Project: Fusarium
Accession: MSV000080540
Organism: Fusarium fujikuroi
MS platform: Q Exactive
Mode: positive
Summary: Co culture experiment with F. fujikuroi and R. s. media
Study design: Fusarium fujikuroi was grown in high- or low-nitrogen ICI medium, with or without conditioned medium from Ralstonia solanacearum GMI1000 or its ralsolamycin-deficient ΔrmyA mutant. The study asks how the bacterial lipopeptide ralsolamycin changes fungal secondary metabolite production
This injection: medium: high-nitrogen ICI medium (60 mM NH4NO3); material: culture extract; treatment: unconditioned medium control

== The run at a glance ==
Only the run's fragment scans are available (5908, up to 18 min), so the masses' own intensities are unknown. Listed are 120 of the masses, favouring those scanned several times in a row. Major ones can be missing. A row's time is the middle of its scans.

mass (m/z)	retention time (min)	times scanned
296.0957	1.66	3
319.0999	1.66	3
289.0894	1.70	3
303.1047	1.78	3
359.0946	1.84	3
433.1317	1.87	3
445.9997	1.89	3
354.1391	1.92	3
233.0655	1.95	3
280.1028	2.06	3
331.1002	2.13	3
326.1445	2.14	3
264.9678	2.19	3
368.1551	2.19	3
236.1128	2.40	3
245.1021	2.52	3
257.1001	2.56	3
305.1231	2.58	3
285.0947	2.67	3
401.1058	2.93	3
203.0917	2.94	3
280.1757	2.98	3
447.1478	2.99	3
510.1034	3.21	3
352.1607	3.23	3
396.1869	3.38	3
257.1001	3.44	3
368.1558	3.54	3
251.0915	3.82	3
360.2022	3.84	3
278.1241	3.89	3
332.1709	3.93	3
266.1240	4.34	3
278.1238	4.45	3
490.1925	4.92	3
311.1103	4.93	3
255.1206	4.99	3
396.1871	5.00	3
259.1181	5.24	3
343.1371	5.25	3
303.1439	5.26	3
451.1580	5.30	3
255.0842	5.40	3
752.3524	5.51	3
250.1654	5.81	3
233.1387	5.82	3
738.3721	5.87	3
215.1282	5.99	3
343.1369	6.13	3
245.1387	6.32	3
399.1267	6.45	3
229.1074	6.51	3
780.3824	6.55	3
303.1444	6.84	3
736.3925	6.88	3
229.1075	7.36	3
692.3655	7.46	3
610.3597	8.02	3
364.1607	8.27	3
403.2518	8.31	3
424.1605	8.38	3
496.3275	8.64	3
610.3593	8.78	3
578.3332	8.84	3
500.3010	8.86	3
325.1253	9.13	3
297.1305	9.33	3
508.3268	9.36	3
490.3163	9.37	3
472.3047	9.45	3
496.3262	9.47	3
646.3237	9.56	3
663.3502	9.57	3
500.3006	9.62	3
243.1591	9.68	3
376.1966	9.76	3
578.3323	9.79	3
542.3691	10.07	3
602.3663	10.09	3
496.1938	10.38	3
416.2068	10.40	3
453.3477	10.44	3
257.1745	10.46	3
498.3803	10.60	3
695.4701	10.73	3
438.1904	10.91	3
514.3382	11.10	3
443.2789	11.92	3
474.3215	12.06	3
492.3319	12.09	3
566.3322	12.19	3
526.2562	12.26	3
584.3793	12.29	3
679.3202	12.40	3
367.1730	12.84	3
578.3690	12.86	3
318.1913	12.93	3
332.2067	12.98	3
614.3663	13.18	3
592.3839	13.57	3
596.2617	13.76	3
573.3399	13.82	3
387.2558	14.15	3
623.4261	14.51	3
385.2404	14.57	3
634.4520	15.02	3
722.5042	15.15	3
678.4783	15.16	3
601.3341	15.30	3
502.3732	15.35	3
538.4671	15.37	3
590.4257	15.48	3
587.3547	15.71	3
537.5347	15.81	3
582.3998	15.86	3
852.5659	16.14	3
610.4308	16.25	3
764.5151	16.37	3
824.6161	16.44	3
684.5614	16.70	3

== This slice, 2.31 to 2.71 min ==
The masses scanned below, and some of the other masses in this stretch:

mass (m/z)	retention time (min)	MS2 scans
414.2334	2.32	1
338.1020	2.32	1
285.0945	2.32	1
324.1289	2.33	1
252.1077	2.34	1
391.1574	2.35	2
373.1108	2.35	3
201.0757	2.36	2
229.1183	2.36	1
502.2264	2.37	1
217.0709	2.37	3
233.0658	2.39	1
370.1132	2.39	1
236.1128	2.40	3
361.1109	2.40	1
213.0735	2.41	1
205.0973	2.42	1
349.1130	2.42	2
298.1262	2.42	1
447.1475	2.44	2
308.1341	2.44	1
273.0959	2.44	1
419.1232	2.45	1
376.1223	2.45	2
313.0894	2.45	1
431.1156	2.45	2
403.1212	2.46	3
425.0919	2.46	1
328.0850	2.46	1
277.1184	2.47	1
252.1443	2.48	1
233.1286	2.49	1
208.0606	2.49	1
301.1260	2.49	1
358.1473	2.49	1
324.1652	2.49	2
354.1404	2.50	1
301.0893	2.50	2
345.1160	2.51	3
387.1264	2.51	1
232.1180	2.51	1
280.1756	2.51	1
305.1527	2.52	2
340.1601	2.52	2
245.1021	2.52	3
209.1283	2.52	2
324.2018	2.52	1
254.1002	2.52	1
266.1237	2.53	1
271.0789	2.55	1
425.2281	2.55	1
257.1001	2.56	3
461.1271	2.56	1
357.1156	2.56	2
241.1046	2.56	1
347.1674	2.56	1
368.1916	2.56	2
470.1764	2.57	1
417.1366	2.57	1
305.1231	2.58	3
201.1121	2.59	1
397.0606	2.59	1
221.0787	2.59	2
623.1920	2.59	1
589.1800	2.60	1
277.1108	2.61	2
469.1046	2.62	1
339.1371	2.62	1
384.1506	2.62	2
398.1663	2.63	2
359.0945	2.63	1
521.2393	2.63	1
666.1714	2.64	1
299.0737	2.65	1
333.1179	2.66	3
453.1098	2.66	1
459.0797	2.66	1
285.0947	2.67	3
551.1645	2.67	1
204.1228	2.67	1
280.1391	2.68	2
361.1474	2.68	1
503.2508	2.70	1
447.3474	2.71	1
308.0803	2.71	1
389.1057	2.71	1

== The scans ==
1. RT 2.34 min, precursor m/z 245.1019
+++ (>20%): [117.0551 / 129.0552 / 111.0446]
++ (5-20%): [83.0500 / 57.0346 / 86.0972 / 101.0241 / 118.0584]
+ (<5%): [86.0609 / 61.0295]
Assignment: Best ion formula, uncertain: C11H17O6+. This ion alone may not settle the call.
Peak assignments:
57.0346 C3H5O+
83.0500 C5H7O+
101.0241 C4H5O3+
111.0446 C6H7O2+
117.0551 C5H9O3+
129.0552 C6H9O3+

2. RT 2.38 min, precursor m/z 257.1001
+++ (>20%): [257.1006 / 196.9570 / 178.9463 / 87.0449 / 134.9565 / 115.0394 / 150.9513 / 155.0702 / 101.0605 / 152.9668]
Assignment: Small ions: 115.0394 C5H7O3+, 101.0605 C5H9O2+, 87.0449 C4H7O2+. Formula: undetermined. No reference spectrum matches.

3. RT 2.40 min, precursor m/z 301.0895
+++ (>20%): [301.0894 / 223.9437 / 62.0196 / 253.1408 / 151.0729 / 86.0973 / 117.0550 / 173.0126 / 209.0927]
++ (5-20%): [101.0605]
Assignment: Small ions: 117.0550 C5H9O3+, 101.0605 C5H9O2+, 86.0973 C5H12N+. Often a marker: 86.0973 (leucine or isoleucine immonium); isomers are possible. Formula: undetermined. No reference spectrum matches.

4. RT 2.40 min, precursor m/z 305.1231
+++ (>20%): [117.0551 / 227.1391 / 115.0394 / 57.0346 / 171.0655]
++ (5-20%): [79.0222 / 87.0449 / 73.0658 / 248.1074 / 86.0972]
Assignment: Small ions: 117.0551 C5H9O3+, 115.0394 C5H7O3+, 87.0449 C4H7O2+, 86.0972 C5H12N+, 73.0658 C4H9O+. Formula: undetermined. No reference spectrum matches.

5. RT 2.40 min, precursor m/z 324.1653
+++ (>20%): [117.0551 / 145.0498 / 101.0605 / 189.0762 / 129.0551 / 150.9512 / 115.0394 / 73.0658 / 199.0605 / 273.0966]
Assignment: Ion C13H26NO8+, likely [M+NH4]+ of C13H22O8; structure open.
Peak assignments:
73.0658 C4H9O+
101.0605 C5H9O2+
115.0394 C5H7O3+
117.0551 C5H9O3+
129.0551 C6H9O3+
145.0498 C6H9O4+
189.0762 C8H13O5+

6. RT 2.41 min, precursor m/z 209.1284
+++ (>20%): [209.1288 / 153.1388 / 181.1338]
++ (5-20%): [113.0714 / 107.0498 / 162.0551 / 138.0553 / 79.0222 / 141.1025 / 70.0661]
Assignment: Composition C11H17N2O2+; not identified further. This ion alone may not settle the call.
Peak assignments:
70.0661 C4H8N+
107.0498 C7H7O+
113.0714 C5H9N2O+ (loss of C6H8O)
138.0553 C7H8NO2+ (loss of C4H9N)
141.1025 C7H13N2O+ (loss of C4H4O)
153.1388 C9H17N2+ (loss of C2O2)
181.1338 C10H17N2O+ (loss of CO)
209.1288 C11H17N2O2+ precursor

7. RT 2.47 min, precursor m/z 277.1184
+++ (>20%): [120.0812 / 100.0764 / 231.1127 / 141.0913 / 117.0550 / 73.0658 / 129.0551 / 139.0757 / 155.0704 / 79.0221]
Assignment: Ion C14H17N2O4+, likely [M+H]+ of C14H16N2O4; structure open. Class: Carboxylic acids and derivatives.
Peak assignments:
73.0658 C4H9O+
100.0764 C5H10NO+
117.0550 C5H9O3+
120.0812 C8H10N+
129.0551 C6H9O3+
139.0757 C8H11O2+
141.0913 C8H13O2+
155.0704 C8H11O3+
231.1127 C13H15N2O2+ (loss of CH2O2)
Ranked candidates for C14H16N2O4 [M+H]+:
3-(5-benzyl-3,6-dioxopiperazin-2-yl)propanoic acid, O=C(O)CCC1NC(=O)C(Cc2ccccc2)NC1=O: 0.42
none of these: 0.58

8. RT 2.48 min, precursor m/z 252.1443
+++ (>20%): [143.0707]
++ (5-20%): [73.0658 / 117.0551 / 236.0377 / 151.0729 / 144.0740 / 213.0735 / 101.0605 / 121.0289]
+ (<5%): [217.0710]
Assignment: Ion C10H22NO6+, likely [M+NH4]+ of C10H18O6; structure open.
Peak assignments:
73.0658 C4H9O+
101.0605 C5H9O2+
117.0551 C5H9O3+
121.0289 C7H5O2+

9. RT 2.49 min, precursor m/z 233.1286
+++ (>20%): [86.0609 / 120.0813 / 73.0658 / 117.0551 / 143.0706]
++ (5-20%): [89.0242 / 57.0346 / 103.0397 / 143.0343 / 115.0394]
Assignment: Ion C13H17N2O2+, likely [M+H]+ of C13H16N2O2; structure open.
Peak assignments:
57.0346 C3H5O+
73.0658 C4H9O+
86.0609 C4H8NO+
120.0813 C8H10N+
Ranked candidates for C13H16N2O2 [M+H]+:
NC(Cc1ccccc1)C(=O)N1CCCC1=O (in silico): 0.08
3-benzyl-1,6-dimethylpiperazine-2,5-dione, CC1C(=O)NC(Cc2ccccc2)C(=O)N1C: 0.03
none of these: 0.89

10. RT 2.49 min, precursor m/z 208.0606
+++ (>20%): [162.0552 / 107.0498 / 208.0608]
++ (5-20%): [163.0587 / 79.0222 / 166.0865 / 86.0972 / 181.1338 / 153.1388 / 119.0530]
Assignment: Ion C10H10NO4+, likely [M+H]+ of C10H9NO4; structure open.
Peak assignments:
107.0498 C7H7O+
162.0552 C9H8NO2+ (loss of CH2O2)
208.0608 C10H10NO4+ precursor
Ranked candidates for C10H9NO4 [M+H]+:
O=C1NC(C(=O)O)Cc2ccc(O)cc21: 0.12
JS-1, O=C(O)C1Cc2cc(O)c(O)cc2C=N1: 0.04
none of these: 0.84

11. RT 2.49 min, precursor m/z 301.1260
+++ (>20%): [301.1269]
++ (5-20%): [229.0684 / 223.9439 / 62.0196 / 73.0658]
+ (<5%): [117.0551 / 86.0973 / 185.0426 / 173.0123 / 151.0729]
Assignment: Small ions: 117.0551 C5H9O3+, 86.0973 C5H12N+, 73.0658 C4H9O+. Often a marker: 86.0973 (leucine or isoleucine immonium); isomers are possible. Formula: undetermined. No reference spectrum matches.

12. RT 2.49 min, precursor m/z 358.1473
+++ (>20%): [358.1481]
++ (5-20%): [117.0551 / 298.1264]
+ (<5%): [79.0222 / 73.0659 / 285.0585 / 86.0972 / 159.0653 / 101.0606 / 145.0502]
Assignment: Best ion formula, uncertain: C14H25NNaO8+. This ion alone may not settle the call.
Peak assignments:
73.0659 C4H9O+
86.0972 C5H12N+
101.0606 C5H9O2+
117.0551 C5H9O3+
145.0502 C6H9O4+
159.0653 C7H11O4+
285.0585 C10H14NaO8+ (loss of C4H11N)
298.1264 C12H21NNaO6+ (loss of C2H4O2)
358.1481 C14H25NNaO8+ precursor

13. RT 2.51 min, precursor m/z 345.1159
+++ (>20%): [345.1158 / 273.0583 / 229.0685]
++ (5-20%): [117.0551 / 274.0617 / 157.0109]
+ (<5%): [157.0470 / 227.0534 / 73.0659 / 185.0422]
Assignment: Small ions: 117.0551 C5H9O3+. Tentative formulas, best first: C13H22NaO9+ 0.27. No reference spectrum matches.

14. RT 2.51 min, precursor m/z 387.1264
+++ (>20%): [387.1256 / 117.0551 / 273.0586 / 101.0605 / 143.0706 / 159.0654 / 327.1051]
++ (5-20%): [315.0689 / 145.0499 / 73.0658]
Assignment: Small ions: 117.0551 C5H9O3+, 101.0605 C5H9O2+, 73.0658 C4H9O+. Formula: undetermined. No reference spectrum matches.

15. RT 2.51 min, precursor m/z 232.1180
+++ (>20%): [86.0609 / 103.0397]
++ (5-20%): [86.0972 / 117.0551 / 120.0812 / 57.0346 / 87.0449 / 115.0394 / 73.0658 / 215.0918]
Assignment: Composition C10H18NO5+; not identified further.
Peak assignments:
57.0346 C3H5O+
73.0658 C4H9O+
86.0609 C4H8NO+
86.0972 C5H12N+
87.0449 C4H7O2+
103.0397 C4H7O3+
115.0394 C5H7O3+
117.0551 C5H9O3+
120.0812 C8H10N+
215.0918 C10H15O5+ (loss of NH3)

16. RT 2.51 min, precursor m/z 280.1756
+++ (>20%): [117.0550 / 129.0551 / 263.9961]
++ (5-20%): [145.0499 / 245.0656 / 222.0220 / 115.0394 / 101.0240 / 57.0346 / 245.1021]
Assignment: Ion C12H26NO6+, likely [M+NH4]+ of C12H22O6; structure open.
Peak assignments:
57.0346 C3H5O+
101.0240 C4H5O3+
115.0394 C5H7O3+
117.0550 C5H9O3+
129.0551 C6H9O3+
145.0499 C6H9O4+

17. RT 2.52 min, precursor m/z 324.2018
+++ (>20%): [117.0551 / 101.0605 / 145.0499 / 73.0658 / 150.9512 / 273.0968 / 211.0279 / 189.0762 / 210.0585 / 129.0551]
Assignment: Best ion formula, uncertain: C14H30NO7+.

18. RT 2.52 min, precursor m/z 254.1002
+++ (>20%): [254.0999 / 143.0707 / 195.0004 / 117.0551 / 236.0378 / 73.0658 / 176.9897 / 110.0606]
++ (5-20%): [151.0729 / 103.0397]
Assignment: Composition C10H17NNaO5+; not identified further. This ion alone may not settle the call.
Peak assignments:
73.0658 C4H9O+
103.0397 C4H7O3+
110.0606 C6H8NO+
117.0551 C5H9O3+
151.0729 C7H12NaO2+
254.0999 C10H17NNaO5+ precursor

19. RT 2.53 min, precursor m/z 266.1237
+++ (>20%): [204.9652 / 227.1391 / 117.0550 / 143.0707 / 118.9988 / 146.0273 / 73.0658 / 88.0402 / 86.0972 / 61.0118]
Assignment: Best ion formula, uncertain: C10H20NO7+. This ion alone may not settle the call. Much of the strong signal is not assigned to this ion.

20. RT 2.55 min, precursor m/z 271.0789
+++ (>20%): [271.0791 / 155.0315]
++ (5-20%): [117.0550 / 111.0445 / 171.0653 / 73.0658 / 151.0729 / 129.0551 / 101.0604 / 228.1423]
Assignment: Small ions: 117.0550 C5H9O3+, 111.0445 C6H7O2+, 101.0604 C5H9O2+, 73.0658 C4H9O+. Formula: undetermined. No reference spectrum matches.

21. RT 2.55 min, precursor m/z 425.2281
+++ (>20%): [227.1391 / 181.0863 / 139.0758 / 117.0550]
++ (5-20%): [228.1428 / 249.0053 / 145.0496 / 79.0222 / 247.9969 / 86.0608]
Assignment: Small ions: 117.0550 C5H9O3+, 86.0608 C4H8NO+. Formula: undetermined. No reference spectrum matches.

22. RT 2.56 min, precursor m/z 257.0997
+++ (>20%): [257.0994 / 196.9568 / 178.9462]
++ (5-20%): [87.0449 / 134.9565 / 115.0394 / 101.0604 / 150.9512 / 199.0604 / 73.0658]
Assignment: Appears at about the same time as scan 8, and together they fit one molecule, C10H18O6, as [M+NH4]+ there and [M+Na]+ here. Without that clue: Small ions: 115.0394 C5H7O3+, 101.0604 C5H9O2+, 87.0449 C4H7O2+, 73.0658 C4H9O+. Formula: undetermined. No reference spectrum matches.

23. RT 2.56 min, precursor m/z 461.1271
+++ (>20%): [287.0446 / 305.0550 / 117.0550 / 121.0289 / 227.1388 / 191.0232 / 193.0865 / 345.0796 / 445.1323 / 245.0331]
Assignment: Small ions: 117.0550 C5H9O3+. Formula: undetermined. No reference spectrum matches.

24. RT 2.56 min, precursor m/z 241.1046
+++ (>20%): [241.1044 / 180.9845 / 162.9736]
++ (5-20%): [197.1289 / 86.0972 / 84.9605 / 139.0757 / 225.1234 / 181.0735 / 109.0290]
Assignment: Formula: undetermined. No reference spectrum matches.

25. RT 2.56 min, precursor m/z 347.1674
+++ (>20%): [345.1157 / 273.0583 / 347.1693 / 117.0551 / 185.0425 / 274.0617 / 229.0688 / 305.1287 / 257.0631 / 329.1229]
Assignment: Small ions: 117.0551 C5H9O3+. Formula: undetermined. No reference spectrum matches.

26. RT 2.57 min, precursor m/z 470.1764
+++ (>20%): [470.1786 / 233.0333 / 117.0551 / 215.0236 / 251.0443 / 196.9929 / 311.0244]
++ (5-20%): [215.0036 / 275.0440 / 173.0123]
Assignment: Small ions: 117.0551 C5H9O3+. Tentative formulas, best first: C20H28N3O10+ 0.62. The first would be C20H27N3O10 as [M+H]+. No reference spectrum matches.

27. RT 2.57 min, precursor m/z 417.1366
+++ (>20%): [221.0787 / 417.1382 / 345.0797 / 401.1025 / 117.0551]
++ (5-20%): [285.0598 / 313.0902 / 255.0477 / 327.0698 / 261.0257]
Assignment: Tentative formulas, best first: C16H26NaO11+ 0.78. The first would be C16H26O11 as [M+Na]+. If C16H26NaO11+: assigned ions: 345.0797 C12H18NaO10+, 327.0698 C12H16NaO9+, 313.0902 C12H18NaO8+, 285.0598 C10H14NaO8+, 261.0257 C9H9O9+, 255.0477 C9H12NaO7+, 221.0787 C10H14NaO4+, 117.0551 C5H9O3+. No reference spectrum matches.

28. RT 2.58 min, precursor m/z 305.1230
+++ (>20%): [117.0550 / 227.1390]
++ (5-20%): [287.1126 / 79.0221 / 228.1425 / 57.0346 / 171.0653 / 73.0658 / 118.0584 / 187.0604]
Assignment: Losses from the precursor: H2O to 287.1126. Small ions: 117.0550 C5H9O3+, 73.0658 C4H9O+, 57.0346 C3H5O+. Formula: undetermined. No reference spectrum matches.

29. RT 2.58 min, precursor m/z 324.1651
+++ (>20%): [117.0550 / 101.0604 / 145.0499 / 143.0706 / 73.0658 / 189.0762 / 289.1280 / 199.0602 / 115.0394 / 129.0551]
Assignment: Ion C13H26NO8+, likely [M+NH4]+ of C13H22O8; structure open.
Peak assignments:
73.0658 C4H9O+
101.0604 C5H9O2+
115.0394 C5H7O3+
117.0550 C5H9O3+
129.0551 C6H9O3+
145.0499 C6H9O4+
189.0762 C8H13O5+
289.1280 C13H21O7+ (loss of H2O + NH3)

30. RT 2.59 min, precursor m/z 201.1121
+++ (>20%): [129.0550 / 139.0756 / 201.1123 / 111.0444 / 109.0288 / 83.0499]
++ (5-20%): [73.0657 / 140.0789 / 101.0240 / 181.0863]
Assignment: Composition C10H17O4+; not identified further.
Peak assignments:
73.0657 C4H9O+
83.0499 C5H7O+
101.0240 C4H5O3+
109.0288 C6H5O2+
111.0444 C6H7O2+ (loss of C4H10O2)
129.0550 C6H9O3+ (loss of C4H8O)
139.0756 C8H11O2+ (loss of C2H6O2)
201.1123 C10H17O4+ precursor
Ranked candidates for C10H16O4 [M+H]+:
1,6-dioxacyclododecane-7,12-dione, O=C1CCCCC(=O)OCCCCO1: 0.10
none of these: 0.90

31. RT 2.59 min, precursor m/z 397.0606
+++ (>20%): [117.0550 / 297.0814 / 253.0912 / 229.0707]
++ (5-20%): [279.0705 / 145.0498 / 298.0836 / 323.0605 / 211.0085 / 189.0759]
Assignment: Small ions: 117.0550 C5H9O3+. Tentative formulas, best first: C17H17O9S+ 0.17. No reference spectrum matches.

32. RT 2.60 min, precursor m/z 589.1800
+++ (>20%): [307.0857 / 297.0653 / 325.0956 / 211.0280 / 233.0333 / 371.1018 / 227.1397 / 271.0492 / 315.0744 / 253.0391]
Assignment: Formula: undetermined. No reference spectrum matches.

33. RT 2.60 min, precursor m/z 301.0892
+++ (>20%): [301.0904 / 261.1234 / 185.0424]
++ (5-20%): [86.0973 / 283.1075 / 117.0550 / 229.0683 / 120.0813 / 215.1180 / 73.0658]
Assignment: Small ions: 117.0550 C5H9O3+, 86.0973 C5H12N+, 73.0658 C4H9O+. Often a marker: 86.0973 (leucine or isoleucine immonium); isomers are possible. Formula: undetermined. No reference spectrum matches.

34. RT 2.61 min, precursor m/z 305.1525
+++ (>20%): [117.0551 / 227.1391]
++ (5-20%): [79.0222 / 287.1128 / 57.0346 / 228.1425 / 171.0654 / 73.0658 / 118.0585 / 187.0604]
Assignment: Small ions: 117.0551 C5H9O3+, 73.0658 C4H9O+. Tentative formulas, best first: C13H25N2O4S+ 0.37. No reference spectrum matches.

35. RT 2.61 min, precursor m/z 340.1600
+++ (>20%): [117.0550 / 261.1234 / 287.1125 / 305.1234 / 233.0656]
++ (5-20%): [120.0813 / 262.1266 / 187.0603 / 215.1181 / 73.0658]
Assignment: Losses from the precursor: H2O + NH3 to 305.1234. Small ions: 120.0813 C8H10N+, 117.0550 C5H9O3+, 73.0658 C4H9O+. Formula: undetermined. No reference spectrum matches.

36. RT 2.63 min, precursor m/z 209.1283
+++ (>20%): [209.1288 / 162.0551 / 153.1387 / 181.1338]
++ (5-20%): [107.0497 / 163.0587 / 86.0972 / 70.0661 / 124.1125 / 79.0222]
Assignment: Composition C11H17N2O2+; not identified further. This ion alone may not settle the call.
Peak assignments:
70.0661 C4H8N+
86.0972 C5H12N+
107.0497 C7H7O+
124.1125 C8H14N+ (loss of C3H3NO2)
153.1387 C9H17N2+ (loss of C2O2)
181.1338 C10H17N2O+ (loss of CO)
209.1288 C11H17N2O2+ precursor

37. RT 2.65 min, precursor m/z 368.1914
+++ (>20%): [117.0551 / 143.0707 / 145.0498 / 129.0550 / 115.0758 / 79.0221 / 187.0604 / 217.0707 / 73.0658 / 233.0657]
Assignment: Small ions: 117.0551 C5H9O3+, 73.0658 C4H9O+. Formula: undetermined. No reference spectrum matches.

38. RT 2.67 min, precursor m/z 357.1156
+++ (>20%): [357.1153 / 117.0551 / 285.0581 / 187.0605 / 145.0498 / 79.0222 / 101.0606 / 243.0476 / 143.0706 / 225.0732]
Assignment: Losses from the precursor: C5H8O4 to 225.0732. Small ions: 117.0551 C5H9O3+, 101.0606 C5H9O2+. Formula: undetermined. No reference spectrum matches.

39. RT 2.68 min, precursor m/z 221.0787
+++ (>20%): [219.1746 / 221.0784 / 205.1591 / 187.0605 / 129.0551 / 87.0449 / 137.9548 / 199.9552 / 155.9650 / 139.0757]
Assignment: Small ions: 87.0449 C4H7O2+. Formula: undetermined. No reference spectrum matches.

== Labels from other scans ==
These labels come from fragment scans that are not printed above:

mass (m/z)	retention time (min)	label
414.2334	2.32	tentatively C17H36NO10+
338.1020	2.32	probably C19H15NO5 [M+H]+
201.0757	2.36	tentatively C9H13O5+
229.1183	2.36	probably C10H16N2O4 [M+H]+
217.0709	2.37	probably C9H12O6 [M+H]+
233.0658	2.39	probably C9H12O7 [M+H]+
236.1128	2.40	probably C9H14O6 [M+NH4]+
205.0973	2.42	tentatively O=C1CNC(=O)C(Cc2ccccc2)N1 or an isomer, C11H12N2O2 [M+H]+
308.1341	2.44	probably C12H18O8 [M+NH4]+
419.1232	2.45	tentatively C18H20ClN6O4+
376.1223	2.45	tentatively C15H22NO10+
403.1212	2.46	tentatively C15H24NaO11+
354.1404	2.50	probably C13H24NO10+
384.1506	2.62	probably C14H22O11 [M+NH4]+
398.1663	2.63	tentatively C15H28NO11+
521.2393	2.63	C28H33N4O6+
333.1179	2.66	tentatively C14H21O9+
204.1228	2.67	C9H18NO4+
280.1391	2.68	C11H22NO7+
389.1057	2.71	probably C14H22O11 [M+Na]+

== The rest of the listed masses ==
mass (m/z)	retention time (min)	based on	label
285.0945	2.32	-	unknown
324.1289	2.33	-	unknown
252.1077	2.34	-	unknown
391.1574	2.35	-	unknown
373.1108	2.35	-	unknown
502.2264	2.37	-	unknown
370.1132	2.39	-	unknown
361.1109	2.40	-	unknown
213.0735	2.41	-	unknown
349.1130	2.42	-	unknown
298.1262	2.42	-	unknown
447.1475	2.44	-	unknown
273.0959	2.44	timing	probably [M+H-H2O]+ of the molecule that gives 308.1341 (C12H18O8)
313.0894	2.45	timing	probably [M+Na]+ of the molecule that gives 308.1341 (C12H18O8)
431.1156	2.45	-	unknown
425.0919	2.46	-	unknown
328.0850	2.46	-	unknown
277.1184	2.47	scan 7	probably C14H16N2O4 [M+H]+
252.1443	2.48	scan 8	probably C10H18O6 [M+NH4]+
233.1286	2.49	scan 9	probably C13H16N2O2 [M+H]+
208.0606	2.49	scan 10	probably C10H9NO4 [M+H]+
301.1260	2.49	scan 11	unknown
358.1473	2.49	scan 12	tentatively C14H25NNaO8+
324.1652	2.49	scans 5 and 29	probably C13H22O8 [M+NH4]+
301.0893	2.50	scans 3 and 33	unknown
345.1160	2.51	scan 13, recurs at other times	unknown (perhaps background, or a peak's tail)
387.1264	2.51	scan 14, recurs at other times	unknown (perhaps background, or a peak's tail)
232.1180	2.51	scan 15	C10H18NO5+
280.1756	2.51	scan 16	probably C12H22O6 [M+NH4]+
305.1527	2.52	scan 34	unknown
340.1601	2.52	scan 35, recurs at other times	unknown (perhaps background, or a peak's tail)
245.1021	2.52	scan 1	tentatively C11H17O6+
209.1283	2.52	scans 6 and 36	probably C11H17N2O2+
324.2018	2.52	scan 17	tentatively C14H30NO7+
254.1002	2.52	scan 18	probably C10H17NNaO5+
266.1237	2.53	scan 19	tentatively C10H20NO7+ (the spectrum may be mixed)
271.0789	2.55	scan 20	unknown
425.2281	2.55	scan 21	unknown
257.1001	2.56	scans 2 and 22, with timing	probably [M+Na]+ of the molecule that gives 252.1443 (C10H18O6)
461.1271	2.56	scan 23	unknown
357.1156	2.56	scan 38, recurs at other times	unknown (perhaps background, or a peak's tail)
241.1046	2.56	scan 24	unknown
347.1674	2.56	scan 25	unknown
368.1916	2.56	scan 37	unknown
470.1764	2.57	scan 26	unknown
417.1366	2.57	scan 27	unknown
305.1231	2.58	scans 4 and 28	unknown
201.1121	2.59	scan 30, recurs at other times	C10H17O4+ (perhaps background, or a peak's tail)
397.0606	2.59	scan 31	unknown
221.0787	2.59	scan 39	unknown
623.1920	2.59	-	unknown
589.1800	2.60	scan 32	unknown
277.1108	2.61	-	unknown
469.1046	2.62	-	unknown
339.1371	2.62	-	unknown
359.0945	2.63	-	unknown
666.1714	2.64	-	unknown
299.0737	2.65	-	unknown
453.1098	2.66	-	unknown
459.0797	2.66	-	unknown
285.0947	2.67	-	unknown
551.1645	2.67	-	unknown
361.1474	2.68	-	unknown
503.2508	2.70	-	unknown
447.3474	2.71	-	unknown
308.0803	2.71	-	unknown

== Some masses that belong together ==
- At 2.44 min, 3 masses probably come from one molecule, C12H18O8: 308.1341 [M+NH4]+, 313.0894 [M+Na]+ and 273.0959 [M+H-H2O]+.
- At 2.48 min, 2 masses probably come from one molecule, C10H18O6: 252.1443 [M+NH4]+ and 257.1001 [M+Na]+.